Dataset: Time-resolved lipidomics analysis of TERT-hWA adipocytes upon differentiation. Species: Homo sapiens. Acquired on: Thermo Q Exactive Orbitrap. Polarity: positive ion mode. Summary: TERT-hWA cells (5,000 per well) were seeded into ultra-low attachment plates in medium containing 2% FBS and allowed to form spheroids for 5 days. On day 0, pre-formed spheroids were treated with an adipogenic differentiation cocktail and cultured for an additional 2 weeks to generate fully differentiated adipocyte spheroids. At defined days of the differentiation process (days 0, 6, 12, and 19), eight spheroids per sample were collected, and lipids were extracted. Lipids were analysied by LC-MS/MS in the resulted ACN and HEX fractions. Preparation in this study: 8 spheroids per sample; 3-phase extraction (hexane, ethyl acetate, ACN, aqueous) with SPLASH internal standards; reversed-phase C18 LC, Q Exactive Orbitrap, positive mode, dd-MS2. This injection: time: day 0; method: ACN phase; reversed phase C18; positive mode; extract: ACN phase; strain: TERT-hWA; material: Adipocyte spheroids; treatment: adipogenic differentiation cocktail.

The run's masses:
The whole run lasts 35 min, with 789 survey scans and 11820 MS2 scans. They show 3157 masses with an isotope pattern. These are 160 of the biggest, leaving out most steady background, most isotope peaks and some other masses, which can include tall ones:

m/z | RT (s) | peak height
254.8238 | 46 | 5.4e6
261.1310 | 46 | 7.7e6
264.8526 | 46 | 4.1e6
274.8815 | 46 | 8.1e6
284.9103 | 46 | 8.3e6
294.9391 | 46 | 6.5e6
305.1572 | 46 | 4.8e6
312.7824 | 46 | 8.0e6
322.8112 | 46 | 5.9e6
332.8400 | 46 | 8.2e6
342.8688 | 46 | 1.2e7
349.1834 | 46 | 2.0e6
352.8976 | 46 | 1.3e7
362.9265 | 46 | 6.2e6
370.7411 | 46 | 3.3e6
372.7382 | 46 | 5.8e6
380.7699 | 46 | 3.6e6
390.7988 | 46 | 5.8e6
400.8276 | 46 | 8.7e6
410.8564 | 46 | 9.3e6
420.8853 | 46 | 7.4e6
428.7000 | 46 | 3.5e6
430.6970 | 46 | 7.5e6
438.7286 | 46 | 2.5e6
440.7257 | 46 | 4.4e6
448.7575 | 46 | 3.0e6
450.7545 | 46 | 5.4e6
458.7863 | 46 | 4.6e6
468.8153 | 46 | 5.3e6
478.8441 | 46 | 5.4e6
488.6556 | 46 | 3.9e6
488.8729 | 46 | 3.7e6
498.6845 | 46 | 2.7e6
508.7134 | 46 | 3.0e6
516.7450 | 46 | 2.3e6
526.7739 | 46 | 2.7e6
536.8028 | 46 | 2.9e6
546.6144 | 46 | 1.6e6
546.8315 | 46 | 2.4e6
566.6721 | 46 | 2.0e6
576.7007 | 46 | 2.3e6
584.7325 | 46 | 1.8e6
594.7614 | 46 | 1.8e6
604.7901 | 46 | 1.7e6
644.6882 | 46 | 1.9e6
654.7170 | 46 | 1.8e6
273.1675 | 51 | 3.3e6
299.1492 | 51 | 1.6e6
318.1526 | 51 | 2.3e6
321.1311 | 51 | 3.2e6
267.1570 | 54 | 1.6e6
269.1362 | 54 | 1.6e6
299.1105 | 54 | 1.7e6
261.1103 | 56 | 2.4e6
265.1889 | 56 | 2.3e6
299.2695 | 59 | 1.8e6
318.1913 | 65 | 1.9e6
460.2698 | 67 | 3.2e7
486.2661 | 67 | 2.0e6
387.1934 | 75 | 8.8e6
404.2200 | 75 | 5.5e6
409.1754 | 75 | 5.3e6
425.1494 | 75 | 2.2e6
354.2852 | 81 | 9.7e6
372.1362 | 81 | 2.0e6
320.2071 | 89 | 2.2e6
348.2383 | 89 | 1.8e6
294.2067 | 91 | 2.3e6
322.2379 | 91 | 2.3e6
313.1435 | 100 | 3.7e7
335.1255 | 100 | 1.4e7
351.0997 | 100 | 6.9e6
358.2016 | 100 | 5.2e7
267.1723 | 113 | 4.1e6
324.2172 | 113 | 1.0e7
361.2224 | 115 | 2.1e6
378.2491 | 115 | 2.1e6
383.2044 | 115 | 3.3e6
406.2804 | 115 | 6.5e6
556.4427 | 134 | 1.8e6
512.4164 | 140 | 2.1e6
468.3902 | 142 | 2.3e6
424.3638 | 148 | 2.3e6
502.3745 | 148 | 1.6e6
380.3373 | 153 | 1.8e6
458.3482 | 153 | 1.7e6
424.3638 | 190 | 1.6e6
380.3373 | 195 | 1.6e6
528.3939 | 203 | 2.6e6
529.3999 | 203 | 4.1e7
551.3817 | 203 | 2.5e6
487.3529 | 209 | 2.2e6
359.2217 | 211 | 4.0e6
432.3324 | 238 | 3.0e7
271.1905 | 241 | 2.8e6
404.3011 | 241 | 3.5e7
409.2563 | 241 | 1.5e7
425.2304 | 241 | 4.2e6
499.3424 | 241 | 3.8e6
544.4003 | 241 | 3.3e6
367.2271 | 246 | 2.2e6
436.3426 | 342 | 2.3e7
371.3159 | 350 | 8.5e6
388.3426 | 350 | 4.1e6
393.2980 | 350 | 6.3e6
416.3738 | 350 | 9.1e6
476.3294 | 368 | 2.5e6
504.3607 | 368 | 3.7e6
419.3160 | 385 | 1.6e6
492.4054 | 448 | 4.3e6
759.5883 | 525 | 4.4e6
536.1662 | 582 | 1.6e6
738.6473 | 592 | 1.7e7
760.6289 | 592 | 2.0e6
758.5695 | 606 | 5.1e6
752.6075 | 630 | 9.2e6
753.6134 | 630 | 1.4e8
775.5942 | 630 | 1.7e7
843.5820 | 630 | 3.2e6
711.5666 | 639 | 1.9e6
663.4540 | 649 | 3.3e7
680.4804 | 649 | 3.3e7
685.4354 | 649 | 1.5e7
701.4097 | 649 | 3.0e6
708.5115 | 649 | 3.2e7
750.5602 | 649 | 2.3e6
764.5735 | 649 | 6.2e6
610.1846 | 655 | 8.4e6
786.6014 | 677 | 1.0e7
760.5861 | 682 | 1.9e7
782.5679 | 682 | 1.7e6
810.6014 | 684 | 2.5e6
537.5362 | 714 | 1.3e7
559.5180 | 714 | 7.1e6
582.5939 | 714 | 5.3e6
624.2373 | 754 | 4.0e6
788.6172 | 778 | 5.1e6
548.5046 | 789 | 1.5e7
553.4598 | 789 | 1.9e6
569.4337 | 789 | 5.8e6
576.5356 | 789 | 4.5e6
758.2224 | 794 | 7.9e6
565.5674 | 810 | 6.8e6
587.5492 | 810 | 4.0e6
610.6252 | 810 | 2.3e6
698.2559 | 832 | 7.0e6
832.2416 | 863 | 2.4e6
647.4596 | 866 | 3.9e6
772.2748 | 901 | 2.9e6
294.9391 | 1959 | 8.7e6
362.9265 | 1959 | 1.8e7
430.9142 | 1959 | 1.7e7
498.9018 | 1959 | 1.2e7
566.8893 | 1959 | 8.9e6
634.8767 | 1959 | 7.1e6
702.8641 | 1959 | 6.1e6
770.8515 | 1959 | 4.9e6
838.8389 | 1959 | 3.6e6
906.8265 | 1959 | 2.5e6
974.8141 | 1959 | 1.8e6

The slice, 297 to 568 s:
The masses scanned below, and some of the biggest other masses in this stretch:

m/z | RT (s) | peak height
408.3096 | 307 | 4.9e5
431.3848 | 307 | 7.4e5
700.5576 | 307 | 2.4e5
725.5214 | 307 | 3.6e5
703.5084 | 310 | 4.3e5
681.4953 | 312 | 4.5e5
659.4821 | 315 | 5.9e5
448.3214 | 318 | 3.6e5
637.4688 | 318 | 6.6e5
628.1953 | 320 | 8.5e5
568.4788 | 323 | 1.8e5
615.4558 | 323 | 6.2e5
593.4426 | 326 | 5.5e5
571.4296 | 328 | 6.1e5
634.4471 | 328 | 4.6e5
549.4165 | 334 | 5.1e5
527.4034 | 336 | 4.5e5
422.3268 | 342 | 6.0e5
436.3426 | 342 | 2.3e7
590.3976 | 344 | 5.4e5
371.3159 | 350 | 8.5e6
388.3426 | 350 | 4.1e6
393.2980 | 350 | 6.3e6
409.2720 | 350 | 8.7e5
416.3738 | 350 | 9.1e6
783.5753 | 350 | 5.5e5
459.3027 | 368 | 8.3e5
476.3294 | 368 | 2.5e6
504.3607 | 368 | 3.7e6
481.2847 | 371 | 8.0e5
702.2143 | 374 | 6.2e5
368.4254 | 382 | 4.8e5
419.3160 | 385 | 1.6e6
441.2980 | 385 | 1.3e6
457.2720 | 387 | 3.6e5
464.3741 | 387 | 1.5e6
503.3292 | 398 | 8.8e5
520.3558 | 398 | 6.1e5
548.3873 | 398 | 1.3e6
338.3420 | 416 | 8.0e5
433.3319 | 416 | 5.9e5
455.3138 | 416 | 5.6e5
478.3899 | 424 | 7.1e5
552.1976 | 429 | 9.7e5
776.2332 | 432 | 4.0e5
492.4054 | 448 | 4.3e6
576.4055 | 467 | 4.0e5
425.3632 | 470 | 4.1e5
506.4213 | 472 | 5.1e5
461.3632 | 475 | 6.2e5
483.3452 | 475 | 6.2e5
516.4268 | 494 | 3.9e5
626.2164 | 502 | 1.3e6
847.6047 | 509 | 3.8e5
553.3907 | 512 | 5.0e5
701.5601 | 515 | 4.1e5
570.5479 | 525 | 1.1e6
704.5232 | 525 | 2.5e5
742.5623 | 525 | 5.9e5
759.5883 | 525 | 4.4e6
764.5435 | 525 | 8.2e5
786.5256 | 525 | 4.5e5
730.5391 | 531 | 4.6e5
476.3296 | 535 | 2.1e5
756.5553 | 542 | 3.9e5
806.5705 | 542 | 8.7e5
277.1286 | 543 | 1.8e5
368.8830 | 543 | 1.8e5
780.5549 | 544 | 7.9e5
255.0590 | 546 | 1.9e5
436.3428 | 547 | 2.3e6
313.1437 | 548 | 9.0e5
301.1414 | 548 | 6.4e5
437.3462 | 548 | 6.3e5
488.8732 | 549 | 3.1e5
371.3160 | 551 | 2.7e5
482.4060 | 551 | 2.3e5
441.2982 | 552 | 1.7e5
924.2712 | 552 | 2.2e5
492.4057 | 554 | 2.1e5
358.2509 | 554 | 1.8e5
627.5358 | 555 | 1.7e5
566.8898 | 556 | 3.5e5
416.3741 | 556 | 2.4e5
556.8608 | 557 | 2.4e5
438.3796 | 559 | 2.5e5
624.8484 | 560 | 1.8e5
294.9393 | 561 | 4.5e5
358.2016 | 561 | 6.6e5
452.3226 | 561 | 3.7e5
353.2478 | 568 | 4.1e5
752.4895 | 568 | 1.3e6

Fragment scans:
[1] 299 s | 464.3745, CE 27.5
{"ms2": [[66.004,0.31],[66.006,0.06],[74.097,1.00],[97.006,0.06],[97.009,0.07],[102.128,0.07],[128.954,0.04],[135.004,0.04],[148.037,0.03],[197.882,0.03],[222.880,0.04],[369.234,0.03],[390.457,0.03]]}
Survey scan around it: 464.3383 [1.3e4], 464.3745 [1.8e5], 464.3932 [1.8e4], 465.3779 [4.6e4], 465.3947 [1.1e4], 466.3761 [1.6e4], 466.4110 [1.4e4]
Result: Best ion formula, uncertain: C28H50NO4+. This scan alone may not settle the call.
Assigned peaks:
  74.097 C4H12N+
  102.128 C6H16N+
Ranked candidates:
  Didecyl phthalate, CCCCCCCCCCOC(=O)c1ccccc1C(=O)OCCCCCCCCCC as [M+NH4]+: 0.07
  CCN(CC)C(=O)CCC(C)C1CCC2C3C(O)CC4CC(O)CCC4(C)C3CC(O)C12C as [M+H]+: 0.04
  not listed: 0.89

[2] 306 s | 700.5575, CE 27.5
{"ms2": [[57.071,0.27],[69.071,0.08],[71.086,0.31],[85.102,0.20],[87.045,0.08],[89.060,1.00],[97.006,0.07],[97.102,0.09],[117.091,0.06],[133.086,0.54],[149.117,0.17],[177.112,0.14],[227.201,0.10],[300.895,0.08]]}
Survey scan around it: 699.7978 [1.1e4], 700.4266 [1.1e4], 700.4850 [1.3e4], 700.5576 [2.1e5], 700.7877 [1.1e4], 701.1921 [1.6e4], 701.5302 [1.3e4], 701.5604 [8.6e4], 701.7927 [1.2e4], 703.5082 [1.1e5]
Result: Likely formula C36H74O11 ([M+NH4]+, ion C36H78NO11+). Likely class: Organooxygen compounds.
Assigned peaks:
  57.071 C4H9+
  69.071 C5H9+
  71.086 C5H11+
  85.102 C6H13+
  87.045 C4H7O2+
  89.060 C4H9O2+
  97.102 C7H13+
  117.091 C6H13O2+
  133.086 C6H13O3+
  149.117 C7H17O3+
  177.112 C8H17O4+
  227.201 C14H27O2+
Ranked candidates for C36H74O11 [M+NH4]+:
  CCCCCCCCCCCCCCCCOCCOCCOCCOCCOCCOCCOCCOCCOCCOCCO: 0.51
  not listed: 0.49

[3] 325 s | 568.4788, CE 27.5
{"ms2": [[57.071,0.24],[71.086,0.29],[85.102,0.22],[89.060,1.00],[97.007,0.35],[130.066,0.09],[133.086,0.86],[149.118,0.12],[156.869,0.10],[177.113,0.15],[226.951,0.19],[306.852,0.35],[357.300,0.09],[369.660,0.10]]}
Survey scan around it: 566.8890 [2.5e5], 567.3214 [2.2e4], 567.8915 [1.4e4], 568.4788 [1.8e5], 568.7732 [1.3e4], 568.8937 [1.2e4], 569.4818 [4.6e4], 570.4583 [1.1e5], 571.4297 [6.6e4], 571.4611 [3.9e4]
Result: Likely formula C30H62O8 ([M+NH4]+, ion C30H66NO8+). Likely class: Organooxygen compounds.
Assigned peaks:
  57.071 C4H9+
  71.086 C5H11+
  85.102 C6H13+
  149.118 C7H17O3+
Ranked candidates for C30H62O8 [M+NH4]+:
  CCCCCCCCCCCCCCCCOCCOCCOCCOCCOCCOCCOCCO: 0.51
  not listed: 0.49

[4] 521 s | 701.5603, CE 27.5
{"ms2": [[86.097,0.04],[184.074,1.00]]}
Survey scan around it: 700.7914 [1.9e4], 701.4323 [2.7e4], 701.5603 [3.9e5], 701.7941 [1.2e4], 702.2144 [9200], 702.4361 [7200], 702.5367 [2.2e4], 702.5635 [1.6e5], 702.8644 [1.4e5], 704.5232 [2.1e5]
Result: Likely formula C39H77N2O6P ([M+H]+, ion C39H78N2O6P+). Likely class: Sphingolipids.
Assigned peaks:
  86.097 C5H12N+
  184.074 C5H15NO4P+

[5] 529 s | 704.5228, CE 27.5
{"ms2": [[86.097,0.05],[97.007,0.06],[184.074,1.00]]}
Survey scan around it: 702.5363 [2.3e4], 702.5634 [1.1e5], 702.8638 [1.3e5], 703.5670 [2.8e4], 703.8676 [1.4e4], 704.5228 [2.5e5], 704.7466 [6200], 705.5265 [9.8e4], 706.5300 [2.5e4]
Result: PC 30:1, C38H74NO8P, [M+H]+; phosphatidylcholine by its class-specific fragments.
Assigned peaks:
  86.097 C5H12N+
  184.074 C5H15NO4P+

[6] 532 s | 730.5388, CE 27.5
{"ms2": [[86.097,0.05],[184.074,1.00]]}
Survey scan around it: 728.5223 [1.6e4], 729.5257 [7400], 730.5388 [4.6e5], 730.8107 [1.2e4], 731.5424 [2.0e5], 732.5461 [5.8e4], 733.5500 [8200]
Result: [M+H]+ of PC 32:2, C40H76NO8P (rule-based lipid annotation).
Assigned peaks:
  86.097 C5H12N+
  184.074 C5H15NO4P+

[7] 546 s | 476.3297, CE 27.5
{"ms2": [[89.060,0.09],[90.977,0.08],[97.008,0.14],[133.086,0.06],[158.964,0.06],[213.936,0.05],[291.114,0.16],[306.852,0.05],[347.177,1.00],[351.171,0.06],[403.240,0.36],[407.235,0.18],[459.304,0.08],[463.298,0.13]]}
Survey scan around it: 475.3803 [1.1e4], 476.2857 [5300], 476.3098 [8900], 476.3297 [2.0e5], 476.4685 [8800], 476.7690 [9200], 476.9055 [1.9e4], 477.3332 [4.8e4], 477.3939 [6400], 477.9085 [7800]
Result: [M+NH4]+ of C28H43O3P; best candidate, uncertain: bis(2,4-ditert-butylphenyl) hydrogen phosphite, CC(C)(C)c1ccc(OP(O)Oc2ccc(C(C)(C)C)cc2C(C)(C)C)c(C(C)(C)C)c1. Likely class: Benzene and substituted derivatives. This scan alone may not settle the call.
Assigned peaks:
  291.114 C16H20O3P+ (loss of C12H27N)
  347.177 C20H28O3P+ (loss of C8H19N)
  403.240 C24H36O3P+ (loss of C4H11N)
  459.304 C28H44O3P+ (loss of NH3)
Ranked candidates for C28H43O3P [M+NH4]+:
  bis(2,4-ditert-butylphenyl) hydrogen phosphite, CC(C)(C)c1ccc(OP(O)Oc2ccc(C(C)(C)C)cc2C(C)(C)C)c(C(C)(C)C)c1: 0.52
  not listed: 0.48

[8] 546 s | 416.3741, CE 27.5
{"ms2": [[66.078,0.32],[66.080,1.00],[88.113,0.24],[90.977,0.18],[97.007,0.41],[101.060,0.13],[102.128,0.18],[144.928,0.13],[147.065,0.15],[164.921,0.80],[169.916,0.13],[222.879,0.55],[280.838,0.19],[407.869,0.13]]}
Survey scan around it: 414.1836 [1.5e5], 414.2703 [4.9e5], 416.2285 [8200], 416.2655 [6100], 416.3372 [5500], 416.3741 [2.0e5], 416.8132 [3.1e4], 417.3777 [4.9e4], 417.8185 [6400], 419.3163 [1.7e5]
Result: Best ion formula, uncertain: C24H50NO4+. Much of the strong signal is not assigned to this ion.

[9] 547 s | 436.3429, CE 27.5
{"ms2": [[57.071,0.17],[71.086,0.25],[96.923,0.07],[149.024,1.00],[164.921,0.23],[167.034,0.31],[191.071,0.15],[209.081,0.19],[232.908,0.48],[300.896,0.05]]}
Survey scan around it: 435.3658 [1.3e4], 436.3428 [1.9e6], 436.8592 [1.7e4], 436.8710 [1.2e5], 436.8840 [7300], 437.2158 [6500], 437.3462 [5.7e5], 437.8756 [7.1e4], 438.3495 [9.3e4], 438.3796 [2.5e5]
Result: [M+NH4]+ of C26H42O4; a weak lead is Diisononyl phthalate, CC(C)CCCCCCOC(=O)c1ccccc1C(=O)OCCCCCCC(C)C or something close to it. Likely class: Benzene and substituted derivatives.
Assigned peaks:
  57.071 C4H9+
  71.086 C5H11+
  149.024 C8H5O3+
  167.034 C8H7O4+
  191.071 C11H11O3+
  209.081 C11H13O4+
Ranked candidates for C26H42O4 [M+NH4]+:
  Diisononyl phthalate, CC(C)CCCCCCOC(=O)c1ccccc1C(=O)OCCCCCCC(C)C: 0.27
  3-O-pentadecyl 1-O-propyl benzene-1,3-dicarboxylate, CCCCCCCCCCCCCCCOC(=O)c1cccc(C(=O)OCCC)c1: 0.03
  Dinonyl phthalate, CCCCCCCCCOC(=O)c1ccccc1C(=O)OCCCCCCCCC: 0.03
  Octyl decyl phthalate, CCCCCCCCCCOC(=O)c1ccccc1C(=O)OCCCCCCCC: 0.03
  not listed: 0.64

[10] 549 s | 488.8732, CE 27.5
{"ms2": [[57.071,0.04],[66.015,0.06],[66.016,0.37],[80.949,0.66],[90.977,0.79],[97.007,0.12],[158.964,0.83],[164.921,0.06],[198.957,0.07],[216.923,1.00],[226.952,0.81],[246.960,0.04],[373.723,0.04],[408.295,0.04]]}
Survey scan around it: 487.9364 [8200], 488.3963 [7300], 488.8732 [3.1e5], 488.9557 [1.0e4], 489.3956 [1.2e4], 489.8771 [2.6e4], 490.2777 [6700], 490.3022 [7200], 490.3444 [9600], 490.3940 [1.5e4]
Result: Reads as inorganic or metal-containing ion.

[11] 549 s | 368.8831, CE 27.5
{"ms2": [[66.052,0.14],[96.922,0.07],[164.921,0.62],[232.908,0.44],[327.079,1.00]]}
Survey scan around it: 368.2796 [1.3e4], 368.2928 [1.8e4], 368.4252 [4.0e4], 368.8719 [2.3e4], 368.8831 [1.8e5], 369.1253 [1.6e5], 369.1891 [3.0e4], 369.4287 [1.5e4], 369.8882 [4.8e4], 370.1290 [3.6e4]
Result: Reads as inorganic or metal-containing ion. The spectrum may be mixed.

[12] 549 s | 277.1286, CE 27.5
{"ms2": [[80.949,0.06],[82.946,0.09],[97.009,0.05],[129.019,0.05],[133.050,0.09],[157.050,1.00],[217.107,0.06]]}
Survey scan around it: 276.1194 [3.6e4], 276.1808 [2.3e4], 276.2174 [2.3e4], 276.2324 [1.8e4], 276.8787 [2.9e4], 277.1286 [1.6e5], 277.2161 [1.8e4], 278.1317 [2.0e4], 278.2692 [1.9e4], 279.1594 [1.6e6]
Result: [M+H]+ of C12H20O7, probably Triethyl citrate, CCOC(=O)CC(O)(CC(=O)OCC)C(=O)OCC. Likely class: Carboxylic acids and derivatives.
Assigned peaks:
  129.019 C5H5O4+ (loss of C7H16O3)
  133.050 C5H9O4+ (loss of C7H12O3)
  157.050 C7H9O4+ (loss of C5H12O3)
  217.107 C10H17O5+ (loss of C2H4O2)
Ranked candidates for C12H20O7 [M+H]+:
  Triethyl citrate, CCOC(=O)CC(O)(CC(=O)OCC)C(=O)OCC: 0.88
  not listed: 0.12

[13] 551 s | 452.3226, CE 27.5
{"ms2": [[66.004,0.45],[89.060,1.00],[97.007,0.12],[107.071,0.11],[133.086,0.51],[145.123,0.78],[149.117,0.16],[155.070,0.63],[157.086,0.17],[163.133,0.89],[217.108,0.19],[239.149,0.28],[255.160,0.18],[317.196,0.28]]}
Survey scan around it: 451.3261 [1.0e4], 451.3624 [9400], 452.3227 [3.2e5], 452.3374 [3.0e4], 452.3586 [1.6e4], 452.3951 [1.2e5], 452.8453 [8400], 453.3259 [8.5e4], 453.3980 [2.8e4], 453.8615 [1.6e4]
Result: [M+NH4]+ of C22H42O8, probably Bis[2-(2-butoxyethoxy)ethyl] hexandioate, CCCCOCCOCCOC(=O)CCCCC(=O)OCCOCCOCCCC.
Assigned peaks:
  89.060 C4H9O2+
  107.071 C4H11O3+
  133.086 C6H13O3+
  145.123 C8H17O2+ (*CCOCCOCCCC)
  149.117 C7H17O3+
  155.070 C8H11O3+
  157.086 C8H13O3+
  163.133 C8H19O3+ (*OCCOCCOCCCC)
  217.108 C10H17O5+
  239.149 C10H23O6+
Ranked candidates for C22H42O8 [M+NH4]+:
  Bis[2-(2-butoxyethoxy)ethyl] hexandioate, CCCCOCCOCCOC(=O)CCCCC(=O)OCCOCCOCCCC: 0.71
  not listed: 0.29

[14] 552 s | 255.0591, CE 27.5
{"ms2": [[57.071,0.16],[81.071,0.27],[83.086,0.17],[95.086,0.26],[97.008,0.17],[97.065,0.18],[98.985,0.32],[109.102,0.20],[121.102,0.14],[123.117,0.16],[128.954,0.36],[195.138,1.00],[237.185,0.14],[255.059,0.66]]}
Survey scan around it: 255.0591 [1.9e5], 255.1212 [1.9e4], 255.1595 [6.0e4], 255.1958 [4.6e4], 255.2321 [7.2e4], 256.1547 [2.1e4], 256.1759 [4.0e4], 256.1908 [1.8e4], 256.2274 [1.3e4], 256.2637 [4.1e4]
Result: Unassigned. The spectrum may be mixed.

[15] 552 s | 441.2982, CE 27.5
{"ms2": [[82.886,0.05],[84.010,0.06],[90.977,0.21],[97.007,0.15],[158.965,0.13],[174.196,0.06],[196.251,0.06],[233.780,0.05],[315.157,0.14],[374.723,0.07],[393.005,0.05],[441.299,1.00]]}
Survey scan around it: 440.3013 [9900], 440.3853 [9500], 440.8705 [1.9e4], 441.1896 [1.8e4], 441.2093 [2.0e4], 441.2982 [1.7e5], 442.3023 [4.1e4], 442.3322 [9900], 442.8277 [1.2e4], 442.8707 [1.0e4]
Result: The ion is C26H42NaO4+.

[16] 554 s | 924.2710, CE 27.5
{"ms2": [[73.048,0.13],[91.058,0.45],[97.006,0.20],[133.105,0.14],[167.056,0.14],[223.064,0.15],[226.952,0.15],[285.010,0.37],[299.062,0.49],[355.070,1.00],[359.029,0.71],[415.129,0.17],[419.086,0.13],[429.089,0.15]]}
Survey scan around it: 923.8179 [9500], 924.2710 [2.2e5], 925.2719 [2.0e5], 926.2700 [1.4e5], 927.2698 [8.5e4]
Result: Reads as siloxane background ion.

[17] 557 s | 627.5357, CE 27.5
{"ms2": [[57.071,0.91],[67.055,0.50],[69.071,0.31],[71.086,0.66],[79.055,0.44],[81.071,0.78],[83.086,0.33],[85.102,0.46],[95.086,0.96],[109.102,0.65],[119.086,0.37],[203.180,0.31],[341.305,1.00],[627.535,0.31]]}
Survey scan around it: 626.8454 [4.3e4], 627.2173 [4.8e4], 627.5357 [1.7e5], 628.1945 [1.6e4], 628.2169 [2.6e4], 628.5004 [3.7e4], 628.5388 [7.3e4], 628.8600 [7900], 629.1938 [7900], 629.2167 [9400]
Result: Best ion formula, uncertain: C41H71O4+.
Assigned peaks:
  57.071 C4H9+
  67.055 C5H7+
  69.071 C5H9+
  71.086 C5H11+
  79.055 C6H7+
  81.071 C6H9+
  83.086 C6H11+
  85.102 C6H13+
  95.086 C7H11+
  109.102 C8H13+
  119.086 C9H11+
  203.180 C15H23+
  341.305 C21H41O3+
  627.535 C41H71O4+ (precursor)

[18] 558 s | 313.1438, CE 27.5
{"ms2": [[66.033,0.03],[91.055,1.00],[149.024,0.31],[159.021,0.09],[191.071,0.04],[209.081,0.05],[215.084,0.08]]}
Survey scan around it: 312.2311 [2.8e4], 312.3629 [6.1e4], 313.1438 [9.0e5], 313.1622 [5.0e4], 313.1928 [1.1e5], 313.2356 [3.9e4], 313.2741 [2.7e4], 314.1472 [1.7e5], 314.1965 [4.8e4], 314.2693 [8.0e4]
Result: Likely Benzyl butyl phthalate, CCCCOC(=O)c1ccccc1C(=O)OCc1ccccc1 or a close isomer (C19H20O4, [M+H]+). Likely class: Benzene and substituted derivatives.
Assigned peaks:
  91.055 C7H7+
  149.024 C8H5O3+ (loss of C11H16O)
  191.071 C11H11O3+ (loss of C8H10O)
  209.081 C11H13O4+ (loss of C8H8)

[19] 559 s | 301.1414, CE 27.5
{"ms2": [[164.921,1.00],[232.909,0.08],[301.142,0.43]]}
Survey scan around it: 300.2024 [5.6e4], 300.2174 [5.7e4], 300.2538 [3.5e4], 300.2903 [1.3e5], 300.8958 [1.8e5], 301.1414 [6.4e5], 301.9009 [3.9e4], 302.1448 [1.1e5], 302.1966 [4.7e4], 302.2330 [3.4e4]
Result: The ion is C16H22NaO4+. Another ion of the same compound would help confirm this. Much of the strong signal is not assigned to this ion.

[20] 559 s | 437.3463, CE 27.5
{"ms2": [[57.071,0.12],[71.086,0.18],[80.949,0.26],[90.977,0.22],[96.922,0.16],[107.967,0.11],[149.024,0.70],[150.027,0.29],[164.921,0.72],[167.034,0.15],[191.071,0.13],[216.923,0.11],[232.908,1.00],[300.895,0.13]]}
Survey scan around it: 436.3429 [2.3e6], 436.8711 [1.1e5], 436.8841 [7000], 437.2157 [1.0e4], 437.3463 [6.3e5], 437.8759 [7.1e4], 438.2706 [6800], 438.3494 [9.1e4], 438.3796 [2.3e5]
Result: The ion is C26H46NO4+. What was isolated is the M+1 isotope of that ion.

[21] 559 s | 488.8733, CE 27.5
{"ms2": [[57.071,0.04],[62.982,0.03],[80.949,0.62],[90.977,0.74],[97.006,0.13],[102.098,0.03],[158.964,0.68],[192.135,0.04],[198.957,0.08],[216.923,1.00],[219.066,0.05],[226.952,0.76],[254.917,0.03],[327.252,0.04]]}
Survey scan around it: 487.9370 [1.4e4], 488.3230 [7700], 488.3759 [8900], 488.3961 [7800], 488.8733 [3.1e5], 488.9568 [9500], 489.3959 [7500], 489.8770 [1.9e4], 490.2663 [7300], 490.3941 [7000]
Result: Reads as inorganic or metal-containing ion.

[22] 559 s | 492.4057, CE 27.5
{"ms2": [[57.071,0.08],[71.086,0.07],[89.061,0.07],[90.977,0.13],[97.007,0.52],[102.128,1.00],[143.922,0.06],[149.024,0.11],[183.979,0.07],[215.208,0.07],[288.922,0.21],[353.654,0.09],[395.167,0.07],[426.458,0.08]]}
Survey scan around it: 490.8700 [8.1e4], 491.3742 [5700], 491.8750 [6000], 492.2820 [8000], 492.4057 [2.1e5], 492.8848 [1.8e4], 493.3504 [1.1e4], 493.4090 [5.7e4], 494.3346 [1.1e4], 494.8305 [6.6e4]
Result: Best ion formula, uncertain: C30H54NO4+. Likely class: Benzene and substituted derivatives.
Assigned peaks:
  57.071 C4H9+
  71.086 C5H11+
  149.024 C8H5O3+

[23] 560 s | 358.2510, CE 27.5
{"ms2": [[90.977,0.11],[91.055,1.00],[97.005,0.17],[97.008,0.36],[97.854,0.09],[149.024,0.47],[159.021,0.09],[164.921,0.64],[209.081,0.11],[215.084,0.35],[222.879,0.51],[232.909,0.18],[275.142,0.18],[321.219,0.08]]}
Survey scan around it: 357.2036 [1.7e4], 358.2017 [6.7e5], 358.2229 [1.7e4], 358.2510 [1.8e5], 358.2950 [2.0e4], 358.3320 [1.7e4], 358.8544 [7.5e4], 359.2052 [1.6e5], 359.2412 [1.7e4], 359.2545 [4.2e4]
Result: By mass alone: 91.055 C7H7+. Commonly read as 91.055 (benzyl or tropylium), though other structures fit. The spectrum may be mixed.

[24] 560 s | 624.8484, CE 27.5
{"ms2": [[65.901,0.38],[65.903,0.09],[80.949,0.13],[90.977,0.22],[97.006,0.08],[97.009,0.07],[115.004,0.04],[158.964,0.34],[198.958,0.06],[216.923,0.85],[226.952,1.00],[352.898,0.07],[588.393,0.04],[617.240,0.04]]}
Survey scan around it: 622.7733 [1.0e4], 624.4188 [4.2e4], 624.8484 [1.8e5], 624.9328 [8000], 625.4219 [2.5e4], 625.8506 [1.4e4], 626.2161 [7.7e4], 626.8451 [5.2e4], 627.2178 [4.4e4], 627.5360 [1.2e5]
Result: Reads as inorganic or metal-containing ion.

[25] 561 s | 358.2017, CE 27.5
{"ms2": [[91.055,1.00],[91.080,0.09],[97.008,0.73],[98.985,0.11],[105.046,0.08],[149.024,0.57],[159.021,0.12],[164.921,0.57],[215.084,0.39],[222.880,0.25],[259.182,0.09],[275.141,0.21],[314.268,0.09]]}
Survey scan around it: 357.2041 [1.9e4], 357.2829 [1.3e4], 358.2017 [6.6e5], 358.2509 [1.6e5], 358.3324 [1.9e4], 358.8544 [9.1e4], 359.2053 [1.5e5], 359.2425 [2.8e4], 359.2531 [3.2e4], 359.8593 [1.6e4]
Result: Best ion formula, uncertain: C21H28NO4+. This spectrum alone may not be enough to confirm it. Much of the strong signal is not assigned to this ion.

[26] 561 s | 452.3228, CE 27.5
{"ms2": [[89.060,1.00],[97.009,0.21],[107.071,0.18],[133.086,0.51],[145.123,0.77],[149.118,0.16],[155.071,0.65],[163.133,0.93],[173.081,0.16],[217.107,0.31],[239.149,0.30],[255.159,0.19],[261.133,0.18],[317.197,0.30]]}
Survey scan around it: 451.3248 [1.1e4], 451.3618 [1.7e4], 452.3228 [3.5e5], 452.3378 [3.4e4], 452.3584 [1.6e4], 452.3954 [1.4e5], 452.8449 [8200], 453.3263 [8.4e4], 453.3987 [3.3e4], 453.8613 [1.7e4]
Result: [M+NH4]+ of C22H42O8, probably Bis[2-(2-butoxyethoxy)ethyl] hexandioate, CCCCOCCOCCOC(=O)CCCCC(=O)OCCOCCOCCCC.
Assigned peaks:
  89.060 C4H9O2+
  107.071 C4H11O3+
  133.086 C6H13O3+
  145.123 C8H17O2+ (*CCOCCOCCCC)
  149.118 C7H17O3+
  155.071 C8H11O3+
  163.133 C8H19O3+ (*OCCOCCOCCCC)
  173.081 C8H13O4+
  217.107 C10H17O5+
  239.149 C10H23O6+
Ranked candidates for C22H42O8 [M+NH4]+:
  Bis[2-(2-butoxyethoxy)ethyl] hexandioate, CCCCOCCOCCOC(=O)CCCCC(=O)OCCOCCOCCCC: 0.71
  not listed: 0.29

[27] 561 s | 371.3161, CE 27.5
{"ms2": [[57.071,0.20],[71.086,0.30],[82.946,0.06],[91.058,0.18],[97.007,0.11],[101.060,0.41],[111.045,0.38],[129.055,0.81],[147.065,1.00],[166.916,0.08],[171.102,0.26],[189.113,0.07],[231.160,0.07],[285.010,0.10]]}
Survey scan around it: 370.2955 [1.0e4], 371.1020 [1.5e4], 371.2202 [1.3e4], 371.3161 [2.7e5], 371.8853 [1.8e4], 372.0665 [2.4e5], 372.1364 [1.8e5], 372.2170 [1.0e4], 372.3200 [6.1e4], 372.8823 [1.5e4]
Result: [M+H]+ of C22H42O4, probably Di(2-ethylhexyl) adipate, CCCCC(CC)COC(=O)CCCCC(=O)OCC(CC)CCCC. Likely class: Fatty Acyls.
Assigned peaks:
  57.071 C4H9+ (*CCCC)
  71.086 C5H11+
  101.060 C5H9O2+
  111.045 C6H7O2+
  129.055 C6H9O3+
  147.065 C6H11O4+
  171.102 C9H15O3+
  189.113 C9H17O4+ (loss of C13H26)
  231.160 C12H23O4+ (loss of C10H20)
Ranked candidates for C22H42O4 [M+H]+:
  Di(2-ethylhexyl) adipate, CCCCC(CC)COC(=O)CCCCC(=O)OCC(CC)CCCC: 0.86
  not listed: 0.14

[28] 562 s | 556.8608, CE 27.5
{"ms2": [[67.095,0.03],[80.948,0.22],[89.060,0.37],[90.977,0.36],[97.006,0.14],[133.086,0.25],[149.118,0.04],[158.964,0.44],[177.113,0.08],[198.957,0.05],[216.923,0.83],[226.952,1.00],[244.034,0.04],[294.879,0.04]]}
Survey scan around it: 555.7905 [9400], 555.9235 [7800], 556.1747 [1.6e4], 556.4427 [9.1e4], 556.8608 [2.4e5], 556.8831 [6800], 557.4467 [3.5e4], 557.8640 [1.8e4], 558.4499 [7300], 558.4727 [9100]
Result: Reads as inorganic or metal-containing ion.

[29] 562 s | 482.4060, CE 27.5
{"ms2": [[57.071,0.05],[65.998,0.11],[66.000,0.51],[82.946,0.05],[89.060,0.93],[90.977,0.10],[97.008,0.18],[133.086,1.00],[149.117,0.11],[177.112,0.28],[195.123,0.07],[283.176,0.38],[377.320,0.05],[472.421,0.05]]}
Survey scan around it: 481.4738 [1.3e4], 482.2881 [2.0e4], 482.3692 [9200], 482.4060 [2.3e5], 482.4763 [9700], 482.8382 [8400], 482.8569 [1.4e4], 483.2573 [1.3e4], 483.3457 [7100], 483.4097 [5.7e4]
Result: Likely formula C25H52O7 ([M+NH4]+, ion C25H56NO7+). Likely class: Organooxygen compounds.
Assigned peaks:
  57.071 C4H9+
  149.117 C7H17O3+
  195.123 C8H19O5+
  283.176 C12H27O7+ (loss of C13H29N)
Ranked candidates for C25H52O7 [M+NH4]+:
  CCCCCCCCCCCCCOCCOCCOCCOCCOCCOCCO: 0.27
  CCCCCCCCCCCC(C)OCCOCCOCCOCCOCCOCCO (in silico): 0.08
  not listed: 0.65

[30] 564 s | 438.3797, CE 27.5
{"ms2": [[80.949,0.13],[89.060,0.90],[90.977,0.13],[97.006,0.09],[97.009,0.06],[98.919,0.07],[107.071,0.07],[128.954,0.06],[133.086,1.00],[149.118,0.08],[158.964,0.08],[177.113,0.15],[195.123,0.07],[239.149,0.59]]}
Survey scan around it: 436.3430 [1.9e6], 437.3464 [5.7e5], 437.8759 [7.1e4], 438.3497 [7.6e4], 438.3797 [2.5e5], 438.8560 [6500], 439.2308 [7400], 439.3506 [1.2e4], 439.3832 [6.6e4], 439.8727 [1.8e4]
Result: Likely formula C23H48O6 ([M+NH4]+, ion C23H52NO6+). Likely class: Organooxygen compounds.
Assigned peaks:
  107.071 C4H11O3+
  149.118 C7H17O3+
  195.123 C8H19O5+
  239.149 C10H23O6+ (loss of C13H29N)
Ranked candidates for C23H48O6 [M+NH4]+:
  2-[2-[2-[2-(2-tridecoxyethoxy)ethoxy]ethoxy]ethoxy]ethanol, CCCCCCCCCCCCCOCCOCCOCCOCCOCCO: 0.13
  CCCCCCCCCCCC(C)OCCOCCOCCOCCOCCO (in silico): 0.08
  CCCCCCCC(CCCCC)OCCOCCOCCOCCOCCO: 0.03
  not listed: 0.76

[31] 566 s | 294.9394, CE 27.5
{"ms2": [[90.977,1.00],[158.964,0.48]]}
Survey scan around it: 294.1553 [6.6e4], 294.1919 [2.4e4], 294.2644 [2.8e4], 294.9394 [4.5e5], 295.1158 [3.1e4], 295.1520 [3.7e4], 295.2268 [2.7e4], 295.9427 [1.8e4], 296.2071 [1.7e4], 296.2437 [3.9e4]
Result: Reads as salt cluster ion.

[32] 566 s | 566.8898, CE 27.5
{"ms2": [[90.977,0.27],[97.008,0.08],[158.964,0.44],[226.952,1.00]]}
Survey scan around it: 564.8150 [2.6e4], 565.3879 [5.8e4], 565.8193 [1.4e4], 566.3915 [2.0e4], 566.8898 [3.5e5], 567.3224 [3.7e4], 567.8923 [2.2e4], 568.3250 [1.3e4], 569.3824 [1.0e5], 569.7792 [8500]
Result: Reads as salt cluster ion.

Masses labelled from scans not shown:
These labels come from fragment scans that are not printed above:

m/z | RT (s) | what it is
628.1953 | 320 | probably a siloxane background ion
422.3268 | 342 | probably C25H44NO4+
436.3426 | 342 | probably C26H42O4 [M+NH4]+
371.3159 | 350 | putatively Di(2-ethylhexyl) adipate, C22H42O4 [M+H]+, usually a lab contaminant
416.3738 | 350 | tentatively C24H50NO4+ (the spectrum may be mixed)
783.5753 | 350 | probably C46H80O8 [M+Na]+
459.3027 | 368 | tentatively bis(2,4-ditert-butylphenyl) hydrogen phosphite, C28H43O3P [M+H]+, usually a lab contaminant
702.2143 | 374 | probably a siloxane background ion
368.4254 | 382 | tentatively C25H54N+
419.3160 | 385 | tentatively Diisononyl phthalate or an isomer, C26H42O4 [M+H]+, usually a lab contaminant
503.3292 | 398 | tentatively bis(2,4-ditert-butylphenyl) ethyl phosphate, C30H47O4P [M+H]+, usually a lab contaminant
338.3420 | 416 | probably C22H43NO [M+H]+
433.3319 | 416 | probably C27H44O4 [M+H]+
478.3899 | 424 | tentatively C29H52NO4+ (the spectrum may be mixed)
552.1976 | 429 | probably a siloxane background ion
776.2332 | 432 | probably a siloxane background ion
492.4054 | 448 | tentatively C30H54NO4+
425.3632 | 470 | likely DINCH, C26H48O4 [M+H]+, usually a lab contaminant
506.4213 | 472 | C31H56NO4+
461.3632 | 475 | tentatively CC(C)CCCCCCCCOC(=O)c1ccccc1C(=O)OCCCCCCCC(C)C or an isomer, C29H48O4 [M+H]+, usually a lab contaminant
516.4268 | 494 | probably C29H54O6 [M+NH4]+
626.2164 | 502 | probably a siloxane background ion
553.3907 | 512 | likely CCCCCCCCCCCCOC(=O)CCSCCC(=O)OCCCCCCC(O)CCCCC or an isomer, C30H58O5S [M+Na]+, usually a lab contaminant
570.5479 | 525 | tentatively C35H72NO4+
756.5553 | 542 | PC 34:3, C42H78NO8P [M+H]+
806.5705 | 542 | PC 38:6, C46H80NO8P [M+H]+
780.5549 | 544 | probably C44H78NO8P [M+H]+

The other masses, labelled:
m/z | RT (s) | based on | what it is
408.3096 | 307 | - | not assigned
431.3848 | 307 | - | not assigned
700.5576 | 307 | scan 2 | probably C36H74O11 [M+NH4]+, in a PEG-type series, so probably a contaminant
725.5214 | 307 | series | likely an ethoxylated polymer, in a series 44.026 Da apart in neutral mass
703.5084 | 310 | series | likely an ethoxylated polymer, in a series 44.026 Da apart in neutral mass
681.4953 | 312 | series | likely an ethoxylated polymer, in a series 44.026 Da apart in neutral mass
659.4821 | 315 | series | likely an ethoxylated polymer, in a series 44.026 Da apart in neutral mass
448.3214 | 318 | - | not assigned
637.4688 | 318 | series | likely an ethoxylated polymer, in a series 44.026 Da apart in neutral mass
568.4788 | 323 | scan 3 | probably C30H62O8 [M+NH4]+, in a PEG-type series, so probably a contaminant
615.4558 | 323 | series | likely an ethoxylated polymer, in a series 44.026 Da apart in neutral mass
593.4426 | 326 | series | likely an ethoxylated polymer, in a series 44.026 Da apart in neutral mass
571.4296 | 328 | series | likely an ethoxylated polymer, in a series 44.026 Da apart in neutral mass
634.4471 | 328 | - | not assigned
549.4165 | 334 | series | likely an ethoxylated polymer, in a series 44.026 Da apart in neutral mass
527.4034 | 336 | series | likely an ethoxylated polymer, in a series 44.026 Da apart in neutral mass
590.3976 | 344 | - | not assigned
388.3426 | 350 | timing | probably [M+NH4]+ of the molecule that gives 371.3159 (putatively Di(2-ethylhexyl) adipate), usually a lab contaminant
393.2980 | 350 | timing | probably [M+Na]+ of the molecule that gives 371.3159 (putatively Di(2-ethylhexyl) adipate), usually a lab contaminant
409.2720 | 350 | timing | probably [M+K]+ of the molecule that gives 371.3159 (putatively Di(2-ethylhexyl) adipate), usually a lab contaminant
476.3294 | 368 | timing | probably [M+NH4]+ of the molecule that gives 459.3027 (C28H43O3P), usually a lab contaminant
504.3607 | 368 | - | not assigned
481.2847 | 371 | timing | probably [M+Na]+ of the molecule that gives 459.3027 (C28H43O3P), usually a lab contaminant
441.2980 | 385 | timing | probably [M+Na]+ of the molecule that gives 419.3160 (tentatively Diisononyl phthalate or an isomer), usually a lab contaminant
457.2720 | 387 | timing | probably [M+K]+ of the molecule that gives 419.3160 (tentatively Diisononyl phthalate or an isomer), usually a lab contaminant
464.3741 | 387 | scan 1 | tentatively C28H50NO4+
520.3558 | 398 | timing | probably [M+NH4]+ of the molecule that gives 503.3292 (tentatively bis(2,4-ditert-butylphenyl) ethyl phosphate), usually a lab contaminant
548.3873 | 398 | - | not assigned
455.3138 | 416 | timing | probably [M+Na]+ of the molecule that gives 433.3319 (C27H44O4)
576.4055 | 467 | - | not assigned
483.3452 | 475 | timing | probably [M+Na]+ of the molecule that gives 461.3632 (C29H48O4), usually a lab contaminant
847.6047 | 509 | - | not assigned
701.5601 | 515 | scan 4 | probably C39H77N2O6P [M+H]+
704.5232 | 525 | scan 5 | PC 30:1, C38H74NO8P [M+H]+
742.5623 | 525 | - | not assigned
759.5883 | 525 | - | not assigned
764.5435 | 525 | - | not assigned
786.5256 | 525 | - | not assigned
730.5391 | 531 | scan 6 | PC 32:2, C40H76NO8P [M+H]+
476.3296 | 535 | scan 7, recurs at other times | tentatively bis(2,4-ditert-butylphenyl) hydrogen phosphite, C28H43O3P [M+NH4]+, usually a lab contaminant (perhaps background, or a peak's tail)
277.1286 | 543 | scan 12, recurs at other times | likely Triethyl citrate, C12H20O7 [M+H]+, usually a lab contaminant (perhaps background, or a peak's tail)
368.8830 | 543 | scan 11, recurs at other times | probably an inorganic or metal-containing ion (perhaps background, or a peak's tail)
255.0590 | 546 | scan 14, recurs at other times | not assigned (perhaps background, or a peak's tail)
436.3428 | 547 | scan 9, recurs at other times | tentatively Diisononyl phthalate or an isomer, C26H42O4 [M+NH4]+, usually a lab contaminant (perhaps background, or a peak's tail)
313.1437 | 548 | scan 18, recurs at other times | likely Benzyl butyl phthalate or an isomer, C19H20O4 [M+H]+, usually a lab contaminant (perhaps background, or a peak's tail)
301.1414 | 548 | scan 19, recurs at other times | probably C16H22NaO4+ (the spectrum may be mixed) (perhaps background, or a peak's tail)
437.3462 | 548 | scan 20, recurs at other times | perhaps an isotope peak of C26H46NO4+ (perhaps background, or a peak's tail)
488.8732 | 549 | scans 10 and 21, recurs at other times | probably an inorganic or metal-containing ion (perhaps background, or a peak's tail)
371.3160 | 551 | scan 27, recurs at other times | likely Di(2-ethylhexyl) adipate, C22H42O4 [M+H]+, usually a lab contaminant (perhaps background, or a peak's tail)
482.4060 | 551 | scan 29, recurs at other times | probably C25H52O7 [M+NH4]+ (perhaps background, or a peak's tail)
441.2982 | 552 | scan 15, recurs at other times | probably C26H42NaO4+ (perhaps background, or a peak's tail)
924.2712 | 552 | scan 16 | probably a siloxane background ion
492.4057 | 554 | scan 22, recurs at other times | tentatively C30H54NO4+ (perhaps background, or a peak's tail)
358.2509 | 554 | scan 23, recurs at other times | not assigned (perhaps background, or a peak's tail)
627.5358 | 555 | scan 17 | tentatively C41H71O4+
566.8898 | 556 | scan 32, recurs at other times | probably a salt cluster ion (perhaps background, or a peak's tail)
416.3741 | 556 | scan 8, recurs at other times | tentatively C24H50NO4+ (the spectrum may be mixed) (perhaps background, or a peak's tail)
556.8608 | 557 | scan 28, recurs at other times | probably an inorganic or metal-containing ion (perhaps background, or a peak's tail)
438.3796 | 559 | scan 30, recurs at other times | probably C23H48O6 [M+NH4]+ (perhaps background, or a peak's tail)
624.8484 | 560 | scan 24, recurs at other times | probably an inorganic or metal-containing ion (perhaps background, or a peak's tail)
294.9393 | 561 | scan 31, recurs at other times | probably a salt cluster ion (perhaps background, or a peak's tail)
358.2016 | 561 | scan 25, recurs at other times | tentatively C21H28NO4+ (the spectrum may be mixed) (perhaps background, or a peak's tail)
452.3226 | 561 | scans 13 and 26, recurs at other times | likely Bis[2-(2-butoxyethoxy)ethyl] hexandioate, C22H42O8 [M+NH4]+, usually a lab contaminant (perhaps background, or a peak's tail)
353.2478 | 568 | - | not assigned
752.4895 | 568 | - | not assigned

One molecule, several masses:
- At 350 s, 4 masses probably come from one molecule, putatively Di(2-ethylhexyl) adipate (C22H42O4), usually a lab contaminant: 371.3159 [M+H]+, 393.2980 [M+Na]+, 388.3426 [M+NH4]+ and 409.2720 [M+K]+.
- At 368 s, 3 masses probably come from one molecule, tentatively bis(2,4-ditert-butylphenyl) hydrogen phosphite (C28H43O3P), usually a lab contaminant: 459.3027 [M+H]+, 481.2847 [M+Na]+ and 476.3294 [M+NH4]+.
- At 385 s, 3 masses probably come from one molecule, tentatively Diisononyl phthalate or an isomer (C26H42O4), usually a lab contaminant: 419.3160 [M+H]+, 441.2980 [M+Na]+ and 457.2720 [M+K]+.
- At 398 s, 2 masses probably come from one molecule, tentatively bis(2,4-ditert-butylphenyl) ethyl phosphate (C30H47O4P), usually a lab contaminant: 503.3292 [M+H]+ and 520.3558 [M+NH4]+.
- At 416 s, 2 masses probably come from one molecule, C27H44O4: 433.3319 [M+H]+ and 455.3138 [M+Na]+.
- At 475 s, 2 masses probably come from one molecule, tentatively CC(C)CCCCCCCCOC(=O)c1ccccc1C(=O)OCCCCCCCC(C)C or an isomer (C29H48O4), usually a lab contaminant: 461.3632 [M+H]+ and 483.3452 [M+Na]+.